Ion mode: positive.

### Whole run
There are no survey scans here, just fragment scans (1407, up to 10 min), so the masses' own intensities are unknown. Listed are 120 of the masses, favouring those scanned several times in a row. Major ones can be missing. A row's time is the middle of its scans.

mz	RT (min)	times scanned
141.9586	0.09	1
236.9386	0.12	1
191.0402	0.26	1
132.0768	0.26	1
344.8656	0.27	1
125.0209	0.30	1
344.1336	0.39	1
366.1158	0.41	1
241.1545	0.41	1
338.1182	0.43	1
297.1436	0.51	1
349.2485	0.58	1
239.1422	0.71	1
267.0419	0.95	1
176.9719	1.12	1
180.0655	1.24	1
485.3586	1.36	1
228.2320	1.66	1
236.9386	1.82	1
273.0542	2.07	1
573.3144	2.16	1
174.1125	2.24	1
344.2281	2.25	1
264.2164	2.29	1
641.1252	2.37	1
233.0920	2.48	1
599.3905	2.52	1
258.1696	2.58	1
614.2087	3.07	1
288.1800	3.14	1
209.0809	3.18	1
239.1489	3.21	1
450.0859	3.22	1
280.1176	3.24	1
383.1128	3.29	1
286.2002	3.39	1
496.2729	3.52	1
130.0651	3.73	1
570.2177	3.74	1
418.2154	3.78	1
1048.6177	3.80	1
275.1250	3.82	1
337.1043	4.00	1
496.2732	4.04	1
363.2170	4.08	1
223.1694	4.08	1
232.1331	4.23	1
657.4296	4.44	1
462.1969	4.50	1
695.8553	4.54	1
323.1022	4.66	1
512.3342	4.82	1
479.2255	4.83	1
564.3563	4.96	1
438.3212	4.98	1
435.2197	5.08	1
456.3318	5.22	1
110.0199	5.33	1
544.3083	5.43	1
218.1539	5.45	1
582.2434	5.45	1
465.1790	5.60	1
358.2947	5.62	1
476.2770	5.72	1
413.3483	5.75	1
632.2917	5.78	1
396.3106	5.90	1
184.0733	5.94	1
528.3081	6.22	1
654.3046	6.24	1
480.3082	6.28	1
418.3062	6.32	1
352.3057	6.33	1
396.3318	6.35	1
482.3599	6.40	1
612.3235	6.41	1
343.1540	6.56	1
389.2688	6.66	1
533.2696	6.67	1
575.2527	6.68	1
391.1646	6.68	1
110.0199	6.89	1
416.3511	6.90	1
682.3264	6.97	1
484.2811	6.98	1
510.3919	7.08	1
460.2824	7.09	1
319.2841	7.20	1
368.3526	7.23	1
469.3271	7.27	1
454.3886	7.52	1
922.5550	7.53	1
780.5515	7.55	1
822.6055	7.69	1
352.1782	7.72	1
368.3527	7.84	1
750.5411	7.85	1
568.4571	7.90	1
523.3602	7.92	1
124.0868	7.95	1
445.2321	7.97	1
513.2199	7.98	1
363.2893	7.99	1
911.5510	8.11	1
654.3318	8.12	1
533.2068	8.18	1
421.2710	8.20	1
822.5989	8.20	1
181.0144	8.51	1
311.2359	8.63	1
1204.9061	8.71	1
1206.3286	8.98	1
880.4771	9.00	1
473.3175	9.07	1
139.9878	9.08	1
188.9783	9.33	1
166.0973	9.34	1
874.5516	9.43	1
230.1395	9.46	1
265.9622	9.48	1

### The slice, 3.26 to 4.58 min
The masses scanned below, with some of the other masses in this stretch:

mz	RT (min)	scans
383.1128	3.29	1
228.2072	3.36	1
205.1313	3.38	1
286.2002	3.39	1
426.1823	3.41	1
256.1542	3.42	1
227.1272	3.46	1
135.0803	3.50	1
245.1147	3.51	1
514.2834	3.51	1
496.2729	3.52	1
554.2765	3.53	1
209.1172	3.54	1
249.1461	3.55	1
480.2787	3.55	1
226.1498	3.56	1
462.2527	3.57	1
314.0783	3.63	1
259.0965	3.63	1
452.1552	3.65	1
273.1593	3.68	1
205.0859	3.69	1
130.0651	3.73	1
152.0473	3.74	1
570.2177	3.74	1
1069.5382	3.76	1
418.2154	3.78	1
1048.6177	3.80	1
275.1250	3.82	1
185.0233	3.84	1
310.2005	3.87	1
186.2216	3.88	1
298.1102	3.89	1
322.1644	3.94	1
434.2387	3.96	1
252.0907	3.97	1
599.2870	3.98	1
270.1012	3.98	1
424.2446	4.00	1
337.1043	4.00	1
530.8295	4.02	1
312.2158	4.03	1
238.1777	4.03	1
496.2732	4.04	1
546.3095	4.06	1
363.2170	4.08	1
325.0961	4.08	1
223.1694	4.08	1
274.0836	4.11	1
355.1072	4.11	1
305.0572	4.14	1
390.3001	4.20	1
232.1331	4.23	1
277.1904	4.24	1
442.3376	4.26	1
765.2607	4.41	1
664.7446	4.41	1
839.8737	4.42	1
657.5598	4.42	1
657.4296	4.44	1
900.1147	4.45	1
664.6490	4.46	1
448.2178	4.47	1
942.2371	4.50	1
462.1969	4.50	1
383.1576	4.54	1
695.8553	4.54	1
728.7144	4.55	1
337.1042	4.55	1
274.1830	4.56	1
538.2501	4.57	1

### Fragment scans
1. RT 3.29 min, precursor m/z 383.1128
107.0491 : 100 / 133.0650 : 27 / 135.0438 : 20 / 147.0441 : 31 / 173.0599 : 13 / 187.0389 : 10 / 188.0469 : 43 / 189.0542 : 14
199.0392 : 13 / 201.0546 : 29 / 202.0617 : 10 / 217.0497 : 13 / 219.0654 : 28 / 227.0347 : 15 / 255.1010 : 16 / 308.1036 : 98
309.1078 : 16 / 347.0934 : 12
Tentative composition C21H19O7+. Estimated probability 0.69.
Peak formulas, by exact mass: 308.1036 = C19H16O4+• | 255.1010 = C16H15O3+ | 227.0347 = C13H7O4+ | 219.0654 = C12H11O4+ | 217.0497 = C12H9O4+ | 202.0617 = C12H10O3+• | 201.0546 = C12H9O3+ | 199.0392 = C12H7O3+ | 189.0542 = C11H9O3+ | 188.0469 = C11H8O3+• | 187.0389 = C11H7O3+ | 173.0599 = C11H9O2+ | 147.0441 = C9H7O2+ | 135.0438 = C8H7O2+ | 133.0650 = C9H9O+ | 107.0491 = C7H7O+

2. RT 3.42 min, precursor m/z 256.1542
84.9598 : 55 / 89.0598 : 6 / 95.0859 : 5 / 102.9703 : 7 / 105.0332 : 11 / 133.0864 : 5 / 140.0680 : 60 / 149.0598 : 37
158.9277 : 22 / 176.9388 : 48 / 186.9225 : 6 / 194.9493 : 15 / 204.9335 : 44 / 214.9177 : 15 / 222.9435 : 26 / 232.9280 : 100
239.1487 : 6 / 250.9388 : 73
Reads as inorganic or metal-containing ion. Estimated probability 0.80.

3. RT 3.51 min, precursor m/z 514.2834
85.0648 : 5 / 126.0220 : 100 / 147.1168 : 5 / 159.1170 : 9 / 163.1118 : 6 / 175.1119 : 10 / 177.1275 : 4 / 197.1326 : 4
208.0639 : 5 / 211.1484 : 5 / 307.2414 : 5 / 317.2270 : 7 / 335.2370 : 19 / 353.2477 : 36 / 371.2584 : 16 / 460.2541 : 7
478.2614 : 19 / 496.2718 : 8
Level 3: related to the [M+H-H2O]+ ion of taurohyocholic acid, CC(CCC(=O)NCCS(=O)(=O)O)C1CCC2C3C(O)C(O)C4CC(O)CCC4(C)C3CCC12C, with +O (+15.9949 Da). 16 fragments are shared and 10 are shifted. That gives C26H44NO7S+. Reads as an extra oxygen (hydroxylated or oxidized form). The scaffold is a hypothesis.
Peak formulas, by exact mass: 496.2718 = C26H42NO6S+ (H2O lost) | 478.2614 = C26H40NO5S+ (2 H2O lost) | 371.2584 = C24H35O3+ | 353.2477 = C24H33O2+ | 335.2370 = C24H31O+ | 211.1484 = C16H19+ | 208.0639 = C7H14NO4S+ | 197.1326 = C15H17+ | 177.1275 = C12H17O+ | 175.1119 = C12H15O+ | 163.1118 = C11H15O+ | 159.1170 = C12H15+ | 147.1168 = C11H15+ | 126.0220 = C2H8NO3S+ | 85.0648 = C5H9O+

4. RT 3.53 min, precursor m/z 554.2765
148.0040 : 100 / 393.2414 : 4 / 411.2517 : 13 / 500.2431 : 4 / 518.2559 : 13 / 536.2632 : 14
Likely formula C26H45NO8S ([M+Na]+, ion C26H45NNaO8S+). Estimated probability 0.93. Likely class: Steroids and steroid derivatives.
Chance of each structure for C26H45NO8S [M+Na]+: CC(CCC(=O)NCCS(=O)(=O)O)C1CCC2C3C(O)C(O)C4CC(O)CCC4(C)C3CC(O)C12C (in silico), p=0.08 | CC(CCC(=O)NCCS(=O)(=O)O)C1CCC2C3C(O)CC4C(O)C(O)CCC4(C)C3CC(O)C12C, p=0.04 | something else, p=0.88
Peak formulas, by exact mass: 536.2632 = C26H43NNaO7S+ (H2O lost) | 148.0040 = C2H7NNaO3S+

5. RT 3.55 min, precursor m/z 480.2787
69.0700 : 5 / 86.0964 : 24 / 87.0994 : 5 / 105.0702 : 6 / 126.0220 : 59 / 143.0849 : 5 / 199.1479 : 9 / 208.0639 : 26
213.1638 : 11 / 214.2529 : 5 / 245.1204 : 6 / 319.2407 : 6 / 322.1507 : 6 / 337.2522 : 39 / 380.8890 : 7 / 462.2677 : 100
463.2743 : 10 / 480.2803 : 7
Tentatively taurohyocholic acid, CC(CCC(=O)NCCS(=O)(=O)O)C1CCC2C3C(O)C(O)C4CC(O)CCC4(C)C3CCC12C or a related isomer (C26H45NO7S, [M+H-2H2O]+). Estimated probability 0.58. Likely class: Steroids and steroid derivatives.
Chance of each structure for C26H45NO7S [M+H-2H2O]+: taurohyocholic acid, CC(CCC(=O)NCCS(=O)(=O)O)C1CCC2C3C(O)C(O)C4CC(O)CCC4(C)C3CCC12C, p=0.22 | Taurocholic acid, CC(CCC(=O)NCCS(=O)(=O)O)C1CCC2C3C(O)CC4CC(O)CCC4(C)C3CC(O)C12C, p=0.03 | something else, p=0.75
Peak formulas, by exact mass: 480.2803 = C26H42NO5S+ (precursor) | 462.2677 = C26H40NO4S+ (H2O lost) | 337.2522 = C24H33O+ | 319.2407 = C24H31+ | 245.1204 = C12H21O3S+ | 214.2529 = C14H32N+ | 213.1638 = C16H21+ | 208.0639 = C7H14NO4S+ | 199.1479 = C15H19+ | 143.0849 = C11H11+ | 126.0220 = C2H8NO3S+ | 105.0702 = C8H9+ | 86.0964 = C5H12N+ | 69.0700 = C5H9+

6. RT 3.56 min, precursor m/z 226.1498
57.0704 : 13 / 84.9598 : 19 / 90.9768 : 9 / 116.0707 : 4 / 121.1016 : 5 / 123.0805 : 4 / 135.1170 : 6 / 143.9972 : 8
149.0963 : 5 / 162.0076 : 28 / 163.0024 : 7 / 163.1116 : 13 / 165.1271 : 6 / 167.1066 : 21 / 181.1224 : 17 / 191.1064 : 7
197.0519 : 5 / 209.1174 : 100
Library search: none. No formula scored well.

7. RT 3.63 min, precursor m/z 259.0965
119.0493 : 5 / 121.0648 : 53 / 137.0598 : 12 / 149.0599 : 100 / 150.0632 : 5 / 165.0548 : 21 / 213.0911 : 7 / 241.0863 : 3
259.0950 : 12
Composition C15H15O4+; not identified further. Estimated probability 1.00.
Peak formulas, by exact mass: 259.0950 = C15H15O4+ (precursor) | 213.0911 = C14H13O2+ (CH2O2 lost) | 165.0548 = C9H9O3+ (C6H6O lost) | 149.0599 = C9H9O2+ | 137.0598 = C8H9O2+ | 121.0648 = C8H9O+ | 119.0493 = C8H7O+

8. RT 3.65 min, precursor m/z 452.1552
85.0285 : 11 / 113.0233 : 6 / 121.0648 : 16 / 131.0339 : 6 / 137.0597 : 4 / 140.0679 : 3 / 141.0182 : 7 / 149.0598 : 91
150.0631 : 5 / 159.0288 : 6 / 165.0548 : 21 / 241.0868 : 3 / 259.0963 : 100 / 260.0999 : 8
Likely formula C21H22O10 ([M+NH4]+, ion C21H26NO10+). Estimated probability 0.97.
Chance of each structure for C21H22O10 [M+NH4]+: CC(C(=O)c1ccc(OC2OC(C(=O)O)C(O)C(O)C2O)cc1O)c1ccc(O)cc1, p=0.16 | O=C(CCc1ccccc1O)c1cc(O)ccc1OC1OC(C(=O)O)C(O)C(O)C1O, p=0.05 | O=C(CCc1ccccc1O)c1cc(OC2OC(C(=O)O)C(O)C(O)C2O)ccc1O, p=0.04 | something else, p=0.75
Peak formulas, by exact mass: 259.0963 = C15H15O4+ | 165.0548 = C9H9O3+ | 159.0288 = C6H7O5+ | 149.0598 = C9H9O2+ | 141.0182 = C6H5O4+ | 137.0597 = C8H9O2+ | 131.0339 = C5H7O4+ | 121.0648 = C8H9O+ | 113.0233 = C5H5O3+ | 85.0285 = C4H5O2+

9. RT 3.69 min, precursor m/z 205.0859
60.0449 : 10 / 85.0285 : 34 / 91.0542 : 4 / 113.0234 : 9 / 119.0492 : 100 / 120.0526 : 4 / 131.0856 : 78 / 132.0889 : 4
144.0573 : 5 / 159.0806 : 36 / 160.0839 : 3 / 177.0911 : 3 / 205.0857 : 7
Composition C12H13O3+; not identified further. Estimated probability 1.00.
Peak formulas, by exact mass: 205.0857 = C12H13O3+ (precursor) | 159.0806 = C11H11O+ (CH2O2 lost) | 131.0856 = C10H11+ (C2H2O3 lost) | 119.0492 = C8H7O+ (C4H6O2 lost) | 113.0234 = C5H5O3+ (C7H8 lost) | 85.0285 = C4H5O2+

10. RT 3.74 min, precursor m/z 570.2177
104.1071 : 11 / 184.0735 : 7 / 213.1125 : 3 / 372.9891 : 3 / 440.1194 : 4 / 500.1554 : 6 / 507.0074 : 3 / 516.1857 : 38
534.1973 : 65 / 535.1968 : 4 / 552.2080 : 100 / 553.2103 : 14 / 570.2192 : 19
Level 4: C26H36NO13+.
Peak formulas, by exact mass: 570.2192 = C26H36NO13+ (precursor) | 552.2080 = C26H34NO12+ (H2O lost) | 534.1973 = C26H32NO11+ (2 H2O lost) | 516.1857 = C26H30NO10+ (3 H2O lost) | 500.1554 = C25H26NO10+ | 104.1071 = C5H14NO+

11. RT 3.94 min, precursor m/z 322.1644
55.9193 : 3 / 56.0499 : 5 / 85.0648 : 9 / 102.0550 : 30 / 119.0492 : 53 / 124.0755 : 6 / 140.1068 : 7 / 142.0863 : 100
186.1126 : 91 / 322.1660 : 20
Composition C17H24NO5+; not identified further. Estimated probability 0.98.
Peak formulas, by exact mass: 322.1660 = C17H24NO5+ (precursor) | 186.1126 = C9H16NO3+ | 142.0863 = C7H12NO2+ | 140.1068 = C8H14NO+ | 124.0755 = C7H10NO+ | 119.0492 = C8H7O+ | 102.0550 = C4H8NO2+ | 85.0648 = C5H9O+ | 56.0499 = C3H6N+

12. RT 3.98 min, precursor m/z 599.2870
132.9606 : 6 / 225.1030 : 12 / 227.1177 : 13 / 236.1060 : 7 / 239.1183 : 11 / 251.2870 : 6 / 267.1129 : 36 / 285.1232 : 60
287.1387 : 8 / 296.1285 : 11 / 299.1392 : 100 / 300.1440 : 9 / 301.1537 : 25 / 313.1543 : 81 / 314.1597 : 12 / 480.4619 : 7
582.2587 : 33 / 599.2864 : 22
Likely formula C34H38N4O6 ([M+H]+, ion C34H39N4O6+). Estimated probability 0.96. Likely class: Tetrapyrroles and derivatives.
Peak formulas, by exact mass: 599.2864 = C34H39N4O6+ (precursor) | 582.2587 = C34H36N3O6+ (NH3 lost) | 313.1543 = C18H21N2O3+ | 301.1537 = C17H21N2O3+ | 299.1392 = C17H19N2O3+ | 296.1285 = C18H18NO3+ | 287.1387 = C16H19N2O3+ | 285.1232 = C16H17N2O3+ | 267.1129 = C16H15N2O2+ | 239.1183 = C15H15N2O+ | 227.1177 = C14H15N2O+ | 225.1030 = C14H13N2O+

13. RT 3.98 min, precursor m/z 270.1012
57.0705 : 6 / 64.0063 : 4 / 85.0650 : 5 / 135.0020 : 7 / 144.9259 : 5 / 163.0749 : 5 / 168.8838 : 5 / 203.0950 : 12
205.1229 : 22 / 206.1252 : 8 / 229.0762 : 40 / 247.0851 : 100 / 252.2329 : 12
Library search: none. No formula scored well. Small ions: 85.0650 C5H9O+, 57.0705 C4H9+.

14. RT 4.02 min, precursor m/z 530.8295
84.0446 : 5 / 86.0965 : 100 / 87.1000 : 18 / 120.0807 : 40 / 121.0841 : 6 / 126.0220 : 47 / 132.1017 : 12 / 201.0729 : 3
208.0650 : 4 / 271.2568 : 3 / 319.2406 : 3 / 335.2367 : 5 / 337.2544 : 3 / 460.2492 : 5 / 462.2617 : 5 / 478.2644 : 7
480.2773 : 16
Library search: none. No formula scored well. Small ions: 132.1017 C6H14NO2+, 120.0807 C8H10N+, 86.0965 C5H12N+. Often a marker: 120.0807 (phenylalanine immonium), 86.0965 (leucine or isoleucine immonium); isomers are possible.

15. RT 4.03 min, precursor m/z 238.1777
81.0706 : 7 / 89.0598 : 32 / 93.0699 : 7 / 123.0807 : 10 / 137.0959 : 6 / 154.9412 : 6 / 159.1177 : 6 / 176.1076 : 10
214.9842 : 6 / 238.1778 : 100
Composition C12H25NNaO2+; not identified further. This ion alone may not settle the call. Estimated probability 0.97.
Peak formulas, by exact mass: 238.1778 = C12H25NNaO2+ (precursor) | 137.0959 = C9H13O+ | 123.0807 = C8H11O+ | 93.0699 = C7H9+ | 81.0706 = C6H9+

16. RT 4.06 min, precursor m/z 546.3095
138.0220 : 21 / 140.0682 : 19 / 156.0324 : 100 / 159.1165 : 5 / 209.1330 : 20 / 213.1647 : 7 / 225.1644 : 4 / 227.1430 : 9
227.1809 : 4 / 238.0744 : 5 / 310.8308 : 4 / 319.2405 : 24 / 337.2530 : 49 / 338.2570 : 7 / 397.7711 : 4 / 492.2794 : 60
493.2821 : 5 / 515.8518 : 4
Likely formula C27H47NO8S ([M+H]+, ion C27H48NO8S+). Estimated probability 0.96. Likely class: Steroids and steroid derivatives.
Chance of each structure for C27H47NO8S [M+H]+: CC(CCC(=O)NC(CO)CS(=O)(=O)O)C1CCC2C3C(O)CC4CC(O)CCC4(C)C3CC(O)C12C, p=0.45 | CC(CCC(=O)NCC(O)CS(=O)(=O)O)C1CCC2C3C(O)CC4CC(O)CCC4(C)C3CC(O)C12C (in silico), p=0.06 | something else, p=0.49
Peak formulas, by exact mass: 492.2794 = C27H42NO5S+ (3 H2O lost) | 337.2530 = C24H33O+ | 238.0744 = C8H16NO5S+ | 227.1430 = C16H19O+ | 225.1644 = C17H21+ | 213.1647 = C16H21+ | 209.1330 = C16H17+ | 159.1165 = C12H15+ | 156.0324 = C3H10NO4S+ | 138.0220 = C3H8NO3S+

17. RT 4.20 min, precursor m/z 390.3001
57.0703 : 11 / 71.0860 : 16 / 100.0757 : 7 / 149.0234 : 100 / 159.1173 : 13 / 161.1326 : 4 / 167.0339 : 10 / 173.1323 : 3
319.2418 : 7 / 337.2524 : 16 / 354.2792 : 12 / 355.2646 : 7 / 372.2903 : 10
Composition C24H40NO3+; not identified further. Estimated probability 0.99.
Peak formulas, by exact mass: 372.2903 = C24H38NO2+ (H2O lost) | 355.2646 = C24H35O2+ (H2O + NH3 lost) | 354.2792 = C24H36NO+ (2 H2O lost) | 337.2524 = C24H33O+ (2 H2O + NH3 lost) | 319.2418 = C24H31+ | 159.1173 = C12H15+ | 149.0234 = C8H5O3+ | 100.0757 = C5H10NO+ | 71.0860 = C5H11+ | 57.0703 = C4H9+

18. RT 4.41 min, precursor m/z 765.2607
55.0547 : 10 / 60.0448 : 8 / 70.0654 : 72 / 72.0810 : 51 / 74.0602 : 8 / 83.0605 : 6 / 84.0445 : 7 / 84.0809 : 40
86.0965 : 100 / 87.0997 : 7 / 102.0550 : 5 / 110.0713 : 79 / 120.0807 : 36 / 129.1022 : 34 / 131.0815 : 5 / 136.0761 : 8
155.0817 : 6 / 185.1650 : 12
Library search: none. No formula scored well. Small ions: 155.0817 C7H11N2O2+, 136.0761 C8H10NO+, 131.0815 C5H11N2O2+, 129.1022 C6H13N2O+, 120.0807 C8H10N+, 110.0713 C5H8N3+, 86.0965 C5H12N+, 84.0809 C5H10N+, 84.0445 C4H6NO+, 83.0605 C4H7N2+, 74.0602 C3H8NO+, 72.0810 C4H10N+, 70.0654 C4H8N+, 60.0448 C2H6NO+, 55.0547 C4H7+. Often a marker: 120.0807 (phenylalanine immonium), 110.0713 (histidine immonium), 86.0965 (leucine or isoleucine immonium); isomers are possible.

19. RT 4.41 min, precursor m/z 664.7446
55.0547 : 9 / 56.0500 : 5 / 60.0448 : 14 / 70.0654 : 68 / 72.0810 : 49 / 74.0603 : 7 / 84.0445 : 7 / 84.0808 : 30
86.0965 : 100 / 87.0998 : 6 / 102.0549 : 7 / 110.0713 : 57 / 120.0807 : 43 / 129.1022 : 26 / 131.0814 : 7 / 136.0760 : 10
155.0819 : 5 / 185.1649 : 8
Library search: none. Candidate ion formulas, none certain: C44H94N3+ 0.15. Small ions: 136.0760 C8H10NO+, 131.0814 C5H11N2O2+, 129.1022 C6H13N2O+, 120.0807 C8H10N+, 110.0713 C5H8N3+, 102.0549 C4H8NO2+, 86.0965 C5H12N+, 84.0808 C5H10N+, 84.0445 C4H6NO+, 74.0603 C3H8NO+, 72.0810 C4H10N+, 70.0654 C4H8N+, 60.0448 C2H6NO+, 56.0500 C3H6N+, 55.0547 C4H7+. Often a marker: 120.0807 (phenylalanine immonium), 110.0713 (histidine immonium), 86.0965 (leucine or isoleucine immonium); isomers are possible.

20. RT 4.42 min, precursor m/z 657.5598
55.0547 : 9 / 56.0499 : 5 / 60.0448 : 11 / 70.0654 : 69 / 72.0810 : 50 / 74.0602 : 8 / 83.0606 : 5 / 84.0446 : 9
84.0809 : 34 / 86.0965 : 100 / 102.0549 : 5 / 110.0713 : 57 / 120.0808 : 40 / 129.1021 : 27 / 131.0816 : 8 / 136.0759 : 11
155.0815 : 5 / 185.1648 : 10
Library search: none. No formula scored well. Small ions: 155.0815 C7H11N2O2+, 136.0759 C8H10NO+, 131.0816 C5H11N2O2+, 129.1021 C6H13N2O+, 120.0808 C8H10N+, 110.0713 C5H8N3+, 102.0549 C4H8NO2+, 86.0965 C5H12N+, 84.0809 C5H10N+, 84.0446 C4H6NO+, 74.0602 C3H8NO+, 72.0810 C4H10N+, 70.0654 C4H8N+, 60.0448 C2H6NO+, 56.0499 C3H6N+, 55.0547 C4H7+. Often a marker: 120.0808 (phenylalanine immonium), 110.0713 (histidine immonium), 86.0965 (leucine or isoleucine immonium); isomers are possible.

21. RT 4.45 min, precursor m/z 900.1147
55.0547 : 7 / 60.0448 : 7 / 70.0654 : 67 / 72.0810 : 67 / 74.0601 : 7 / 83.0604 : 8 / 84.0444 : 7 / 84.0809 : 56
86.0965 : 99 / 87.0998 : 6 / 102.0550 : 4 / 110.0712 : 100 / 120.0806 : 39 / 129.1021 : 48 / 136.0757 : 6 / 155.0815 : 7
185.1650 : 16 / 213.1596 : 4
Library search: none. No formula scored well. Small ions: 155.0815 C7H11N2O2+, 136.0757 C8H10NO+, 129.1021 C6H13N2O+, 120.0806 C8H10N+, 110.0712 C5H8N3+, 86.0965 C5H12N+, 84.0809 C5H10N+, 84.0444 C4H6NO+, 83.0604 C4H7N2+, 74.0601 C3H8NO+, 72.0810 C4H10N+, 70.0654 C4H8N+, 60.0448 C2H6NO+, 55.0547 C4H7+. Often a marker: 120.0806 (phenylalanine immonium), 110.0712 (histidine immonium), 86.0965 (leucine or isoleucine immonium); isomers are possible.

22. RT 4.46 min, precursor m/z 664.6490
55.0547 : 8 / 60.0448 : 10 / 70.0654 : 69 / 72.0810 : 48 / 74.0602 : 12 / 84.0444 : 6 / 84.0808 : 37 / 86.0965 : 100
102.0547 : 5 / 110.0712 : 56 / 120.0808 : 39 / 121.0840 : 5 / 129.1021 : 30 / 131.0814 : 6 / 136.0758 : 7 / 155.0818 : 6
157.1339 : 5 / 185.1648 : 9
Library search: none. No formula scored well. Small ions: 157.1339 C8H17N2O+, 155.0818 C7H11N2O2+, 136.0758 C8H10NO+, 131.0814 C5H11N2O2+, 129.1021 C6H13N2O+, 120.0808 C8H10N+, 110.0712 C5H8N3+, 102.0547 C4H8NO2+, 86.0965 C5H12N+, 84.0808 C5H10N+, 84.0444 C4H6NO+, 74.0602 C3H8NO+, 72.0810 C4H10N+, 70.0654 C4H8N+, 60.0448 C2H6NO+, 55.0547 C4H7+. Often a marker: 120.0808 (phenylalanine immonium), 110.0712 (histidine immonium), 86.0965 (leucine or isoleucine immonium); isomers are possible.

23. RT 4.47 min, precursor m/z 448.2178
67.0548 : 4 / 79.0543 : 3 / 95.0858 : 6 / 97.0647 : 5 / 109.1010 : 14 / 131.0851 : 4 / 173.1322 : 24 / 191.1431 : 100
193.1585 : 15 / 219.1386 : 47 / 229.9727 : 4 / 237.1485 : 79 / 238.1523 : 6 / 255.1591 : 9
Likely formula C20H30O10 ([M+NH4]+, ion C20H34NO10+). Estimated probability 0.98.
Peak formulas, by exact mass: 255.1591 = C14H23O4+ | 237.1485 = C14H21O3+ | 219.1386 = C14H19O2+ | 193.1585 = C13H21O+ | 191.1431 = C13H19O+ | 173.1322 = C13H17+ | 131.0851 = C10H11+ | 109.1010 = C8H13+ | 97.0647 = C6H9O+ | 95.0858 = C7H11+ | 67.0548 = C5H7+

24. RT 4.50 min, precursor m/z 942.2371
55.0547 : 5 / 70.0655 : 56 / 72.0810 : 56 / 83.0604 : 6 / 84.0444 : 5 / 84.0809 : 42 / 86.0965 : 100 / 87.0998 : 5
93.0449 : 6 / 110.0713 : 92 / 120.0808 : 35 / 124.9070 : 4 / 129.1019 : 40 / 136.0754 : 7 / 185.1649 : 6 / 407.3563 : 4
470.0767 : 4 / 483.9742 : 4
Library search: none. No formula scored well. Small ions: 120.0808 C8H10N+, 110.0713 C5H8N3+, 93.0449 C5H5N2+, 86.0965 C5H12N+, 84.0809 C5H10N+, 84.0444 C4H6NO+, 83.0604 C4H7N2+, 72.0810 C4H10N+, 70.0655 C4H8N+. Often a marker: 120.0808 (phenylalanine immonium), 110.0713 (histidine immonium), 86.0965 (leucine or isoleucine immonium); isomers are possible.

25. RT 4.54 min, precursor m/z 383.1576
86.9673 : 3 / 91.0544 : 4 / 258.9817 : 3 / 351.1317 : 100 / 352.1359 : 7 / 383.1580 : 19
Likely formula C19H24N2O5 ([M+Na]+, ion C19H24N2NaO5+). This ion alone may not settle the call. Estimated probability 0.86.
Peak formulas, by exact mass: 383.1580 = C19H24N2NaO5+ (precursor) | 351.1317 = C18H20N2NaO4+ (CH4O lost)

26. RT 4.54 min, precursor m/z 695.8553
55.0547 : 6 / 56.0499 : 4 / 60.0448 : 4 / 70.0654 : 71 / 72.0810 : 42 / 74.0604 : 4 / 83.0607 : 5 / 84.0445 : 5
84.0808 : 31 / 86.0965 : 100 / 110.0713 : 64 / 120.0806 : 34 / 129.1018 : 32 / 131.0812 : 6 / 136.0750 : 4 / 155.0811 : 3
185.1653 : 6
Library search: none. No formula scored well. Small ions: 131.0812 C5H11N2O2+, 120.0806 C8H10N+, 110.0713 C5H8N3+, 86.0965 C5H12N+, 84.0808 C5H10N+, 72.0810 C4H10N+, 70.0654 C4H8N+, 55.0547 C4H7+. Often a marker: 120.0806 (phenylalanine immonium), 110.0713 (histidine immonium), 86.0965 (leucine or isoleucine immonium); isomers are possible.

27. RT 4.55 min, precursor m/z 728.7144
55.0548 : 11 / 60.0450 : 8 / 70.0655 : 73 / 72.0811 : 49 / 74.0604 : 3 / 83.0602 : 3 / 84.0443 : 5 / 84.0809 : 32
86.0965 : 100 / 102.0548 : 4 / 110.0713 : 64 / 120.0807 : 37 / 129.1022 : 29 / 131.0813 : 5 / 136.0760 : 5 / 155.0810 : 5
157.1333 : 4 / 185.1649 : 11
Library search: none. No formula scored well. Small ions: 136.0760 C8H10NO+, 131.0813 C5H11N2O2+, 129.1022 C6H13N2O+, 120.0807 C8H10N+, 110.0713 C5H8N3+, 86.0965 C5H12N+, 84.0809 C5H10N+, 72.0811 C4H10N+, 70.0655 C4H8N+, 60.0450 C2H6NO+, 55.0548 C4H7+. Often a marker: 120.0807 (phenylalanine immonium), 110.0713 (histidine immonium), 86.0965 (leucine or isoleucine immonium); isomers are possible.

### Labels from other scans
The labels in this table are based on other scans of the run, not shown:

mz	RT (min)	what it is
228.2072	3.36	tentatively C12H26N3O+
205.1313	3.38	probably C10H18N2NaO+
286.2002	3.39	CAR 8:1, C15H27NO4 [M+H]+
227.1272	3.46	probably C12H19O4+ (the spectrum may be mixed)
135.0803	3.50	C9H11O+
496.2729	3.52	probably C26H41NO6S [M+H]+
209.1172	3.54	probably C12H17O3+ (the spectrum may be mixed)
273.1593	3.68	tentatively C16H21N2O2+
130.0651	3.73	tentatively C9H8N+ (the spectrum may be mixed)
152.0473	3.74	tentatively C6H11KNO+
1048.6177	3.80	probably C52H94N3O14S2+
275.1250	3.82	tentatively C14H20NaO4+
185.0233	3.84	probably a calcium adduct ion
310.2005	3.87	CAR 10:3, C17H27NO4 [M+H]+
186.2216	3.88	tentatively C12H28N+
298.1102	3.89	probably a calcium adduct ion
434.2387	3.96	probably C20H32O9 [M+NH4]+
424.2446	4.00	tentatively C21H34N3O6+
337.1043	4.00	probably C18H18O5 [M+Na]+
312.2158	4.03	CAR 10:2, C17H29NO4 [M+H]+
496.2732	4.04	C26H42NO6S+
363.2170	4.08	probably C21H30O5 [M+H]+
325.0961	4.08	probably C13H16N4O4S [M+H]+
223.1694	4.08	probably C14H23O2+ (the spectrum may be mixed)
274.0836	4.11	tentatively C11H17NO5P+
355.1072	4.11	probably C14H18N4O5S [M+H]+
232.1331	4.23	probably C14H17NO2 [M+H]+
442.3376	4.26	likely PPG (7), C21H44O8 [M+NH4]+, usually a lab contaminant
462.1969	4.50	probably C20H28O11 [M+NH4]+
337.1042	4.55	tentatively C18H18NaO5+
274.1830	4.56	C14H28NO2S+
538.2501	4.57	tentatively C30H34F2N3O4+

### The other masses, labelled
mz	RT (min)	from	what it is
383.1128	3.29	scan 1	tentatively C21H19O7+
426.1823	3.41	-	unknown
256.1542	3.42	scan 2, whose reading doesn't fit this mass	unknown
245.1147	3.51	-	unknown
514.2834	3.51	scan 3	C26H44NO7S+
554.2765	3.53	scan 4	probably C26H45NO8S [M+Na]+
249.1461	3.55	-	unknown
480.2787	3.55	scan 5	tentatively taurohyocholic acid or an isomer, C26H45NO7S [M+H-2H2O]+
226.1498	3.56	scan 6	unknown
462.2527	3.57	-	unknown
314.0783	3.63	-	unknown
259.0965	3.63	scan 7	C15H15O4+
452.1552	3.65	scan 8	probably C21H22O10 [M+NH4]+
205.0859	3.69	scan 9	C12H13O3+
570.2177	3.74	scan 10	C26H36NO13+
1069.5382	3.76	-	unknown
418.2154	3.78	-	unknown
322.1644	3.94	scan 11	C17H24NO5+
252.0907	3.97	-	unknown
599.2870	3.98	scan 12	probably C34H38N4O6 [M+H]+
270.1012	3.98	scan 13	unknown
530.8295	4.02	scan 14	unknown
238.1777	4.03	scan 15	probably C12H25NNaO2+
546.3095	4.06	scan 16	probably C27H47NO8S [M+H]+
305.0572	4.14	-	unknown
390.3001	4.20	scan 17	C24H40NO3+
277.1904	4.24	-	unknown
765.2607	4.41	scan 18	unknown
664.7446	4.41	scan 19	unknown
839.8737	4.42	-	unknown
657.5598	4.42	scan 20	unknown
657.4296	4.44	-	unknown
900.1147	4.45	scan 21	unknown
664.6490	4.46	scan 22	unknown
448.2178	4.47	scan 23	probably C20H30O10 [M+NH4]+
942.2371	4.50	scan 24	unknown
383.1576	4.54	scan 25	probably C19H24N2O5 [M+Na]+
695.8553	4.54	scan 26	unknown
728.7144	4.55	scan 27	unknown